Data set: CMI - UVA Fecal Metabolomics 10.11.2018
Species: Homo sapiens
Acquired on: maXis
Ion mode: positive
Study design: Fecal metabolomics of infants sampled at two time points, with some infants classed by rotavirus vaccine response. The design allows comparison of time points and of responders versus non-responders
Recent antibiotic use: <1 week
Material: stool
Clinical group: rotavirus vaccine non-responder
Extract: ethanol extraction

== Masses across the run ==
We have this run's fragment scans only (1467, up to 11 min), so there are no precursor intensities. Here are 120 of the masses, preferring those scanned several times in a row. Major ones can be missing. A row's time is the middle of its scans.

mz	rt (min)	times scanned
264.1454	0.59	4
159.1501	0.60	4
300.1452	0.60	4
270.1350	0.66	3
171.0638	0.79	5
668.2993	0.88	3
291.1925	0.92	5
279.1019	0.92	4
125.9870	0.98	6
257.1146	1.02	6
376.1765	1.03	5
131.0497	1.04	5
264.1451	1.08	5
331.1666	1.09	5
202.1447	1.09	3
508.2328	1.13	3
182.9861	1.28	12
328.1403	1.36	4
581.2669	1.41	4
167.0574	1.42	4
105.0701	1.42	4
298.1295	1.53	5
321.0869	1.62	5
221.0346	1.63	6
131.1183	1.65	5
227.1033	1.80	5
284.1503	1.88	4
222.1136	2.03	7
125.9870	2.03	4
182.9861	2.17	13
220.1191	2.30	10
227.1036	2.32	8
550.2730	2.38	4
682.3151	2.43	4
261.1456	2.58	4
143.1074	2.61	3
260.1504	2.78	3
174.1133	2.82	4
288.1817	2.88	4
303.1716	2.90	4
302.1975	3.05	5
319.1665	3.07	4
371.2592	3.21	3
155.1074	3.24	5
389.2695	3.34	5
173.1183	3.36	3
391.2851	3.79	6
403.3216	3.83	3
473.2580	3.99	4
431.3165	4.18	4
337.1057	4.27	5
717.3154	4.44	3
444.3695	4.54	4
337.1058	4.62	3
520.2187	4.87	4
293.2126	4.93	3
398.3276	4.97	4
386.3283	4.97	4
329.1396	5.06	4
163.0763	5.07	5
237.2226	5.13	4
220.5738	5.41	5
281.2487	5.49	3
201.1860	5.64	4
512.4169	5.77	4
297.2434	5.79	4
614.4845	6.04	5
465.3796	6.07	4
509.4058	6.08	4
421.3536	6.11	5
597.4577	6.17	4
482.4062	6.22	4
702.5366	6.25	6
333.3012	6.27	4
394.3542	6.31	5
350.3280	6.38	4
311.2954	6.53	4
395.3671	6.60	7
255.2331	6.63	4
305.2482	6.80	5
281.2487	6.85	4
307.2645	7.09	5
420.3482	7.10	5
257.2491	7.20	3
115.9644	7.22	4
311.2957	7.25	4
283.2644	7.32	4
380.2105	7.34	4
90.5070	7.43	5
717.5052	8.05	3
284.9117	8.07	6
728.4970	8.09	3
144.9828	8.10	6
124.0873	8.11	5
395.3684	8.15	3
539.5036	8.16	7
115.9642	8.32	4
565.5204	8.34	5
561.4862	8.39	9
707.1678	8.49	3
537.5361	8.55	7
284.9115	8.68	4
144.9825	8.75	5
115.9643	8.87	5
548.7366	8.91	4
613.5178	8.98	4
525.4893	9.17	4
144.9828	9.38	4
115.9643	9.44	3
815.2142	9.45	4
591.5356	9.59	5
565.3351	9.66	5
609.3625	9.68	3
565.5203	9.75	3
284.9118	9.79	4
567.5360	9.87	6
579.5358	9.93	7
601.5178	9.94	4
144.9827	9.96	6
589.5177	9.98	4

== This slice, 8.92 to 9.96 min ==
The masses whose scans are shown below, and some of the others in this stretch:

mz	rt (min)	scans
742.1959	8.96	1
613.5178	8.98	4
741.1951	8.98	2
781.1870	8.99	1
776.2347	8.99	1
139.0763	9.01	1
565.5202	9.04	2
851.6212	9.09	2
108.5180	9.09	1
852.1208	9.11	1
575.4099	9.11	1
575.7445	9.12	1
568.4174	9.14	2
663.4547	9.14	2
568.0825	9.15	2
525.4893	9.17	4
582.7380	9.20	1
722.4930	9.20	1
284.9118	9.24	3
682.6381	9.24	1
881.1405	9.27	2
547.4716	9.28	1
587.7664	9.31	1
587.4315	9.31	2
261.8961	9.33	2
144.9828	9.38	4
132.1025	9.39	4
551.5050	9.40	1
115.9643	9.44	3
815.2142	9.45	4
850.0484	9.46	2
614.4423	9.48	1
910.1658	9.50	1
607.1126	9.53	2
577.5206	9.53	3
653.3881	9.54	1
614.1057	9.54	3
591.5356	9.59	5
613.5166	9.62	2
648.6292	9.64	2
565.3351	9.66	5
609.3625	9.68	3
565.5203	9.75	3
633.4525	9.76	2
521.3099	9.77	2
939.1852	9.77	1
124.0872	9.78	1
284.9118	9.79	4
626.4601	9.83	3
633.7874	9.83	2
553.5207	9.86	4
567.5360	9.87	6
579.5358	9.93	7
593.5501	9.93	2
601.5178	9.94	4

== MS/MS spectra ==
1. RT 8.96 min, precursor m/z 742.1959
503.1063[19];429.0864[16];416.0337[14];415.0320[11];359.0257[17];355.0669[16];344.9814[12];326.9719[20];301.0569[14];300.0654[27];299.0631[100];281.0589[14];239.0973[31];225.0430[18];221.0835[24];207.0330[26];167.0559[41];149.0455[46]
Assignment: Likely siloxane background ion.

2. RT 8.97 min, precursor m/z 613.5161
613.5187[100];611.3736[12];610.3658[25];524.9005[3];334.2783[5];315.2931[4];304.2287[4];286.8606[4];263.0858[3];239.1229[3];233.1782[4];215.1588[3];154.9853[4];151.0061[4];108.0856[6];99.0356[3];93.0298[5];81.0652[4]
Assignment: Tentative composition C38H70NaO4+. Another ion of the same compound would help confirm this.

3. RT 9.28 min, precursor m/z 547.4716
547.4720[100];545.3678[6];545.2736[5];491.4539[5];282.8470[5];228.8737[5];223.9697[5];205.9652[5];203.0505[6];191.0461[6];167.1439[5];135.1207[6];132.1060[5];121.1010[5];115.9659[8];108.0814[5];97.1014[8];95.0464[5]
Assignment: Ion formula C33H64NaO4+; adduct and structure open. Another ion of the same compound would help confirm this.

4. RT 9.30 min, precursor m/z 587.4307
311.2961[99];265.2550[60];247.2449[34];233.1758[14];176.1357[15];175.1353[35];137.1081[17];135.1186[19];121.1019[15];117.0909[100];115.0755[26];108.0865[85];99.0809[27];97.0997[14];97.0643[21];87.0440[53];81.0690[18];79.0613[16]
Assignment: Small ions: 137.1081 C8H13N2+, 121.1019 C9H13+, 99.0809 C6H11O+, 87.0440 C4H7O2+.

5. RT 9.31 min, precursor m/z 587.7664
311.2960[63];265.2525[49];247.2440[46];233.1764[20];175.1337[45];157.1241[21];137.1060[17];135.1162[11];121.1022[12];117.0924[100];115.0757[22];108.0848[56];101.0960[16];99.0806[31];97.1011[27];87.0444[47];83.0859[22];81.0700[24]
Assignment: Small ions: 121.1022 C9H13+, 97.1011 C7H13+, 87.0444 C4H7O2+, 83.0859 C6H11+, 81.0700 C6H9+.

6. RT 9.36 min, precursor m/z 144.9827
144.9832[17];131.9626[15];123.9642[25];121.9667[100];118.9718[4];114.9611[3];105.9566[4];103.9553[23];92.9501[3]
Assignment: Likely inorganic or metal-containing ion.

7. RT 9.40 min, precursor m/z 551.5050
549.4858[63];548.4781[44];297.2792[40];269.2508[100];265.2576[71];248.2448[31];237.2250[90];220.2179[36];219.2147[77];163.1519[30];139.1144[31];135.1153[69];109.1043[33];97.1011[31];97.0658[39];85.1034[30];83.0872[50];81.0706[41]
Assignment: Tentative composition C35H67O4+. Some main peaks are unassigned, so the spectrum may be mixed.

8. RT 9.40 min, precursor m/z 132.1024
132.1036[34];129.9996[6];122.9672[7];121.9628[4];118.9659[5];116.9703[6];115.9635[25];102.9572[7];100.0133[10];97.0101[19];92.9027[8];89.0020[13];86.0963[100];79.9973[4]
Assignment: [M+H]+ of C6H13NO2; a weak lead is Leucine, CC(C)CC(N)C(=O)O or something close to it. Class: Carboxylic acids and derivatives. This scan alone may not settle the call.
Assigned peaks: 132.1036 C6H14NO2+ (precursor); 86.0963 C5H12N+ loss of CH2O2

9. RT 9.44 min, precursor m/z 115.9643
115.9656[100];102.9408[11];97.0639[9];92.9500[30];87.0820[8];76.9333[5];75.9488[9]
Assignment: Likely inorganic or metal-containing ion.

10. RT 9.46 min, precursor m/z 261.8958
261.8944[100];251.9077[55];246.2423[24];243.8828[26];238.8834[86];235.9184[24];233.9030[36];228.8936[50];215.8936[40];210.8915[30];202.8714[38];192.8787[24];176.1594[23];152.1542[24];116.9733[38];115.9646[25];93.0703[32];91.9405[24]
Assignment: Likely inorganic or metal-containing ion.

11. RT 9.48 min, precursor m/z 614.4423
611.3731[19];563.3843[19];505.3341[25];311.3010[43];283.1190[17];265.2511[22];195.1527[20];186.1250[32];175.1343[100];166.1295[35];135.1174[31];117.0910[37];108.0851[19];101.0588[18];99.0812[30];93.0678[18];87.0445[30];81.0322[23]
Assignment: Small ions: 135.1174 C10H15+, 99.0812 C6H11O+, 87.0445 C4H7O2+.

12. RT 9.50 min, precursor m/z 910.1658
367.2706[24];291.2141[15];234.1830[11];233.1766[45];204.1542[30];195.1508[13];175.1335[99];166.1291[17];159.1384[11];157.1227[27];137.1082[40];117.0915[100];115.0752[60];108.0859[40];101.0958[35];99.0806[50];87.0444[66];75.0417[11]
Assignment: Small ions: 137.1082 C8H13N2+, 117.0915 C6H13O2+, 87.0444 C4H7O2+.

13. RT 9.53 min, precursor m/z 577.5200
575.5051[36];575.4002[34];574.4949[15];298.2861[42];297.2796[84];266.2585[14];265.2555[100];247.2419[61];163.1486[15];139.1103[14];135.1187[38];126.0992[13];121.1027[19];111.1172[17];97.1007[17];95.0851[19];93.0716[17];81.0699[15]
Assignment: Tentative composition C37H69O4+. This scan alone may not settle the call.

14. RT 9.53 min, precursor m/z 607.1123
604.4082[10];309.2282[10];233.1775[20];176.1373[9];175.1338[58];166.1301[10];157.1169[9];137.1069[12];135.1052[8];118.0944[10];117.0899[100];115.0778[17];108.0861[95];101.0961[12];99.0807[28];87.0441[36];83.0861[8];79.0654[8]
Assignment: Small ions: 87.0441 C4H7O2+, 83.0861 C6H11+.

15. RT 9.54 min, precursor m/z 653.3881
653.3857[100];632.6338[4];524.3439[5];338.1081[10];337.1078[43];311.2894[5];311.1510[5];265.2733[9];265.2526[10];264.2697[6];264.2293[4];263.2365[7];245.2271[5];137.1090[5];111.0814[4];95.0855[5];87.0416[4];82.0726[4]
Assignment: Mass differences fit C5H7NO3 to 524.3439. Small ions: 111.0814 C7H11O+, 95.0855 C7H11+.

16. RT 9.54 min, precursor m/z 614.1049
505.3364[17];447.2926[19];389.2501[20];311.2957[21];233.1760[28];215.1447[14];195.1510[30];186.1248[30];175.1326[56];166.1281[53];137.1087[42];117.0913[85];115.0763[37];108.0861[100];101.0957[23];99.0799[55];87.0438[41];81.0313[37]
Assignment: Small ions: 137.1087 C8H13N2+, 115.0763 C6H11O2+, 87.0438 C4H7O2+.

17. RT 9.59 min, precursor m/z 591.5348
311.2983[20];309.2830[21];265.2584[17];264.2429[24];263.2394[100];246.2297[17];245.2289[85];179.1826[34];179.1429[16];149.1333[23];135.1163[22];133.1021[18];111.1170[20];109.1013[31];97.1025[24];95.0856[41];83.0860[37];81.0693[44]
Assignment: Tentative composition C38H71O4+. This scan alone may not settle the call.
Assigned peaks: 263.2394 C18H31O+; 179.1429 C12H19O+; 149.1333 C11H17+; 133.1021 C10H13+; 111.1170 C8H15+; 109.1013 C8H13+; 97.1025 C7H13+; 95.0856 C7H11+; 83.0860 C6H11+; 81.0693 C6H9+

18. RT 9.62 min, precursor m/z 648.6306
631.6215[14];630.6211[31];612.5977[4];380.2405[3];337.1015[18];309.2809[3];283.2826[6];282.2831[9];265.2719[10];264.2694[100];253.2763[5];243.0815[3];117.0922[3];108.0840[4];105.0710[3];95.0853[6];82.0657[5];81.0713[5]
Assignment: Ion formula C42H82NO3+; adduct and structure open. Class: Sphingolipids.
Assigned peaks: 630.6211 C42H80NO2+ loss of H2O; 264.2694 C18H34N+; 95.0853 C7H11+; 82.0657 C5H8N+

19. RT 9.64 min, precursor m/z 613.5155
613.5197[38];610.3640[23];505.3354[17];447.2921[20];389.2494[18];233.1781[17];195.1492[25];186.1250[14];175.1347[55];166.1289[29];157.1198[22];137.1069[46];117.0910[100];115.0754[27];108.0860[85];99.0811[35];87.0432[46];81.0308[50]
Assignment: Tentative composition C38H70NaO4+. Another ion of the same compound would help confirm this. Some main peaks are unassigned, so the spectrum may be mixed.

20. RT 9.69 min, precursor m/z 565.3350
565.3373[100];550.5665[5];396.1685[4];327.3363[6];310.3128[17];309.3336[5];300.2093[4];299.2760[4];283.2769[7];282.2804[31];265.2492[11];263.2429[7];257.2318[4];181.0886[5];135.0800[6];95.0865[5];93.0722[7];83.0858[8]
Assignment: Small ions: 95.0865 C7H11+, 83.0858 C6H11+.

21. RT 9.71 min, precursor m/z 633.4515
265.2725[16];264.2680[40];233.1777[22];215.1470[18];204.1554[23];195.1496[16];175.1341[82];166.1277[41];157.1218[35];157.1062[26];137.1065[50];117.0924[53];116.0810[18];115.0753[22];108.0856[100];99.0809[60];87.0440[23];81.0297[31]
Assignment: Small ions: 117.0924 C6H13O2+, 99.0809 C6H11O+, 87.0440 C4H7O2+.

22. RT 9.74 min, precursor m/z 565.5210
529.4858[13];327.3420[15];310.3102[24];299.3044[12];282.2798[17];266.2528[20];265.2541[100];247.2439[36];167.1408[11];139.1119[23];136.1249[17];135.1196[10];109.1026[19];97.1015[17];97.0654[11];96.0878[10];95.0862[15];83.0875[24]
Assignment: Ion formula C36H69O4+; adduct and structure open. Class: Fatty Acyls.
Assigned peaks: 265.2541 C18H33O+; 247.2439 C18H31+; 139.1119 C9H15O+; 109.1026 C8H13+; 97.1015 C7H13+; 97.0654 C6H9O+; 95.0862 C7H11+

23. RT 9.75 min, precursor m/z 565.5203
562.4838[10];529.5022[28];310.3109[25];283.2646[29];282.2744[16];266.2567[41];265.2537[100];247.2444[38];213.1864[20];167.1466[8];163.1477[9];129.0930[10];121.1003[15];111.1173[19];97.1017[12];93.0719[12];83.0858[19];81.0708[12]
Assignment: Ion formula C36H69O4+; adduct and structure open. Class: Fatty Acyls.
Assigned peaks: 529.5022 C36H65O2+ loss of 2 H2O; 283.2646 C18H35O2+; 265.2537 C18H33O+; 247.2444 C18H31+; 213.1864 C13H25O2+; 111.1173 C8H15+; 97.1017 C7H13+; 83.0858 C6H11+; 81.0708 C6H9+

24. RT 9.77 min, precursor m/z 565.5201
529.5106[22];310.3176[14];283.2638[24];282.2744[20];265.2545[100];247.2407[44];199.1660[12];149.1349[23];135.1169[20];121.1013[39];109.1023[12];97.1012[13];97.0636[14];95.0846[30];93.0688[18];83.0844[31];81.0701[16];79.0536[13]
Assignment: Ion formula C36H69O4+; adduct and structure open. This scan alone may not settle the call.

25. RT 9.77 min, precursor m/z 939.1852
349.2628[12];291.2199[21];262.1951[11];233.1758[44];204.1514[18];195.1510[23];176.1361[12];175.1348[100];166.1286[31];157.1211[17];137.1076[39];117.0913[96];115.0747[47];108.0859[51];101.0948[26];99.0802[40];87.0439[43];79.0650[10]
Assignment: Small ions: 137.1076 C8H13N2+, 87.0439 C4H7O2+.

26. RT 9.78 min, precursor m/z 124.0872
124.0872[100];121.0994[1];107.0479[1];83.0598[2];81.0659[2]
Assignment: Ion formula C6H10N3+; adduct and structure open.

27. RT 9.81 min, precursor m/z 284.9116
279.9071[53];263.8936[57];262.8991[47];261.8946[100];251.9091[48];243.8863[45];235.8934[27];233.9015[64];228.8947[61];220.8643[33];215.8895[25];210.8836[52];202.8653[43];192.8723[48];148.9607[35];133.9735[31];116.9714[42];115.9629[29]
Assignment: Likely inorganic or metal-containing ion.

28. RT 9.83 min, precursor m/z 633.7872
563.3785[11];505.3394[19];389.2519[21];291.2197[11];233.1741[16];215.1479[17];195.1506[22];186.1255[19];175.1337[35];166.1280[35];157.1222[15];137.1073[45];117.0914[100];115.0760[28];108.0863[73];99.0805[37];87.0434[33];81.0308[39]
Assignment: Small ions: 137.1073 C8H13N2+, 115.0760 C6H11O2+.

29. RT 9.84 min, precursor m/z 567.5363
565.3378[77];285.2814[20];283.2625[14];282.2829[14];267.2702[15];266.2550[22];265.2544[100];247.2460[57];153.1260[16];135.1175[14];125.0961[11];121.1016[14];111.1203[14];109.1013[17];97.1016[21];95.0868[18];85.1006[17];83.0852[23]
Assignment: Ion formula C36H71O4+; adduct and structure open. Class: Fatty Acyls.
Assigned peaks: 285.2814 C18H37O2+; 267.2702 C18H35O+; 265.2544 C18H33O+; 135.1175 C10H15+; 125.0961 C8H13O+; 121.1016 C9H13+; 109.1013 C8H13+; 97.1016 C7H13+; 95.0868 C7H11+; 85.1006 C6H13+; 83.0852 C6H11+

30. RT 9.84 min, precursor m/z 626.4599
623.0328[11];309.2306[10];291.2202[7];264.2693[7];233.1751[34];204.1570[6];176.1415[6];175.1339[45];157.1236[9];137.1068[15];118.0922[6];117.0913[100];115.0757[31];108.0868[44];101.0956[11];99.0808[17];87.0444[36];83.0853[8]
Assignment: Small ions: 157.1236 C9H17O2+, 99.0808 C6H11O+, 87.0444 C4H7O2+, 83.0853 C6H11+.

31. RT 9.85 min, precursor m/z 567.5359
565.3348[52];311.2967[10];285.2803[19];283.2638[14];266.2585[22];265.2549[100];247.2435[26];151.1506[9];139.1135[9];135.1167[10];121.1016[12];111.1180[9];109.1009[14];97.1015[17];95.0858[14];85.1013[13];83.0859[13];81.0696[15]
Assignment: Ion formula C36H71O4+; adduct and structure open. Class: Fatty Acyls.
Assigned peaks: 311.2967 C20H39O2+; 285.2803 C18H37O2+; 283.2638 C18H35O2+; 265.2549 C18H33O+; 247.2435 C18H31+; 135.1167 C10H15+; 121.1016 C9H13+; 111.1180 C8H15+; 109.1009 C8H13+; 97.1015 C7H13+; 95.0858 C7H11+; 85.1013 C6H13+; 83.0859 C6H11+; 81.0696 C6H9+

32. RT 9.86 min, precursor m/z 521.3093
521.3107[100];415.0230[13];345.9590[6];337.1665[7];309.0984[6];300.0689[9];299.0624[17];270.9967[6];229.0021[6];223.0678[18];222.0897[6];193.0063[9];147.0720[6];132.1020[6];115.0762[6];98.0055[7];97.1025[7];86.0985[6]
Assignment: Small ions: 115.0762 C6H11O2+.

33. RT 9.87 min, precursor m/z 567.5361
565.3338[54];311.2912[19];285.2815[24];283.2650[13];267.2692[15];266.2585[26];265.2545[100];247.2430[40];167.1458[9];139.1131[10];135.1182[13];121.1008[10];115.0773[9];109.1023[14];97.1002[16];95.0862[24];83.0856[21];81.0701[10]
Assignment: Ion formula C36H71O4+; adduct and structure open. Class: Fatty Acyls.
Assigned peaks: 285.2815 C18H37O2+; 283.2650 C18H35O2+; 267.2692 C18H35O+; 265.2545 C18H33O+; 247.2430 C18H31+; 139.1131 C9H15O+; 135.1182 C10H15+; 121.1008 C9H13+; 109.1023 C8H13+; 95.0862 C7H11+; 83.0856 C6H11+; 81.0701 C6H9+

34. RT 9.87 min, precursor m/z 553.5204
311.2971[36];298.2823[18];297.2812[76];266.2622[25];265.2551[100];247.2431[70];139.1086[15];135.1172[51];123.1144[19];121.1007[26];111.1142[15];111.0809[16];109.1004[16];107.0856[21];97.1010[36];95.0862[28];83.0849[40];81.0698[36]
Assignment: Ion formula C35H69O4+; adduct and structure open. Class: Fatty Acyls.
Assigned peaks: 311.2971 C20H39O2+; 297.2812 C19H37O2+; 265.2551 C18H33O+; 247.2431 C18H31+; 135.1172 C10H15+; 111.0809 C7H11O+; 107.0856 C8H11+; 97.1010 C7H13+; 95.0862 C7H11+; 83.0849 C6H11+; 81.0698 C6H9+

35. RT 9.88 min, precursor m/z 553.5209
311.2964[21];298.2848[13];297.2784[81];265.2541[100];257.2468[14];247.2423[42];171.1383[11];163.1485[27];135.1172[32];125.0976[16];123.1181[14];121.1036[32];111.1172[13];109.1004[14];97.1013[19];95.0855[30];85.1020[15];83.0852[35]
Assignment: Ion formula C35H69O4+; adduct and structure open.
Assigned peaks: 311.2964 C20H39O2+; 265.2541 C18H33O+; 247.2423 C18H31+; 171.1383 C10H19O2+; 163.1485 C12H19+; 135.1172 C10H15+; 125.0976 C8H13O+; 123.1181 C9H15+; 111.1172 C8H15+; 97.1013 C7H13+; 95.0855 C7H11+; 85.1020 C6H13+; 83.0852 C6H11+

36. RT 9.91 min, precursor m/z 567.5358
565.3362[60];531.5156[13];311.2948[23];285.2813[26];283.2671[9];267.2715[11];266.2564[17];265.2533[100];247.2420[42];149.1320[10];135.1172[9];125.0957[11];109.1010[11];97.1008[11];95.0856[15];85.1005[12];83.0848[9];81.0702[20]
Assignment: Ion formula C36H71O4+; adduct and structure open. Class: Fatty Acyls.
Assigned peaks: 531.5156 C36H67O2+ loss of 2 H2O; 311.2948 C20H39O2+; 285.2813 C18H37O2+; 265.2533 C18H33O+; 247.2420 C18H31+; 135.1172 C10H15+; 125.0957 C8H13O+; 109.1010 C8H13+; 97.1008 C7H13+; 95.0856 C7H11+; 85.1005 C6H13+; 81.0702 C6H9+

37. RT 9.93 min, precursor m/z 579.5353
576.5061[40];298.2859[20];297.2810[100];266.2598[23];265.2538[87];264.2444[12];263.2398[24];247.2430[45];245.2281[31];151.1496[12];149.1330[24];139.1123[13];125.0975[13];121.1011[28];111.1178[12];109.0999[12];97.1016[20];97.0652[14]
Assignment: Tentative composition C37H71O4+.
Assigned peaks: 297.2810 C19H37O2+; 265.2538 C18H33O+; 247.2430 C18H31+; 245.2281 C18H29+; 151.1496 C11H19+; 149.1330 C11H17+; 139.1123 C9H15O+; 125.0975 C8H13O+; 121.1011 C9H13+; 111.1178 C8H15+; 97.1016 C7H13+; 97.0652 C6H9O+

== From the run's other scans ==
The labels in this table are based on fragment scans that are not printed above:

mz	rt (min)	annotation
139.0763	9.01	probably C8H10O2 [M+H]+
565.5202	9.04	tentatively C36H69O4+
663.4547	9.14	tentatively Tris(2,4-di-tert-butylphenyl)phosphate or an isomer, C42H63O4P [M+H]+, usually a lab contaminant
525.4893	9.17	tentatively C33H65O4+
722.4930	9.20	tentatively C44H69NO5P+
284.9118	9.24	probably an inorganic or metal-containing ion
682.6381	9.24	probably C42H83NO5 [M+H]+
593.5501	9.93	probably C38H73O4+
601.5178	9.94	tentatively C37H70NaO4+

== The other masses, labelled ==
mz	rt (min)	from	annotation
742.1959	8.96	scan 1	probably a siloxane background ion
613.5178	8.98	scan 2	tentatively C38H70NaO4+
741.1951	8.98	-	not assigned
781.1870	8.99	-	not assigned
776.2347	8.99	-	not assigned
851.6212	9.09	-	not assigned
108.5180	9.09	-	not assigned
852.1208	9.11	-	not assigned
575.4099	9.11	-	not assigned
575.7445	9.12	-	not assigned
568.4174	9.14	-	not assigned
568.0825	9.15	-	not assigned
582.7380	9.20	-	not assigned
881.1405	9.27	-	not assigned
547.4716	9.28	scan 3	probably C33H64NaO4+
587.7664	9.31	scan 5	not assigned
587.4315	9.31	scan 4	not assigned
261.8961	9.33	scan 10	probably an inorganic or metal-containing ion
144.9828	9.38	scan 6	probably an inorganic or metal-containing ion
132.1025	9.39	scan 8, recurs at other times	tentatively Leucine or an isomer, C6H13NO2 [M+H]+ (perhaps background, or a peak's tail)
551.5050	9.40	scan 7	tentatively C35H67O4+ (the spectrum may be mixed)
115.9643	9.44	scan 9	probably an inorganic or metal-containing ion
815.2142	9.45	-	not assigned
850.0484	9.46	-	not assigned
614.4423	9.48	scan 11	not assigned
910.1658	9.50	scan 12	not assigned
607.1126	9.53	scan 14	not assigned
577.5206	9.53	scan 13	tentatively C37H69O4+
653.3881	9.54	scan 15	not assigned
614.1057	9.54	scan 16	not assigned
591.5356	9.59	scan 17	tentatively C38H71O4+
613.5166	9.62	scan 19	tentatively C38H70NaO4+ (the spectrum may be mixed)
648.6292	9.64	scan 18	C42H82NO3+
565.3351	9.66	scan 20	not assigned
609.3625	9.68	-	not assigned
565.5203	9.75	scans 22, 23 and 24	C36H69O4+
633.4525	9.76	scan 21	not assigned
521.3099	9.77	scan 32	not assigned
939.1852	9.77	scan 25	not assigned
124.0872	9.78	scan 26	probably C6H10N3+
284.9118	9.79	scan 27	probably an inorganic or metal-containing ion
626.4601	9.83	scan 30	not assigned
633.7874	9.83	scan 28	not assigned
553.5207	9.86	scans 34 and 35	C35H69O4+
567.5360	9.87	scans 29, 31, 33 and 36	C36H71O4+
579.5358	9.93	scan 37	tentatively C37H71O4+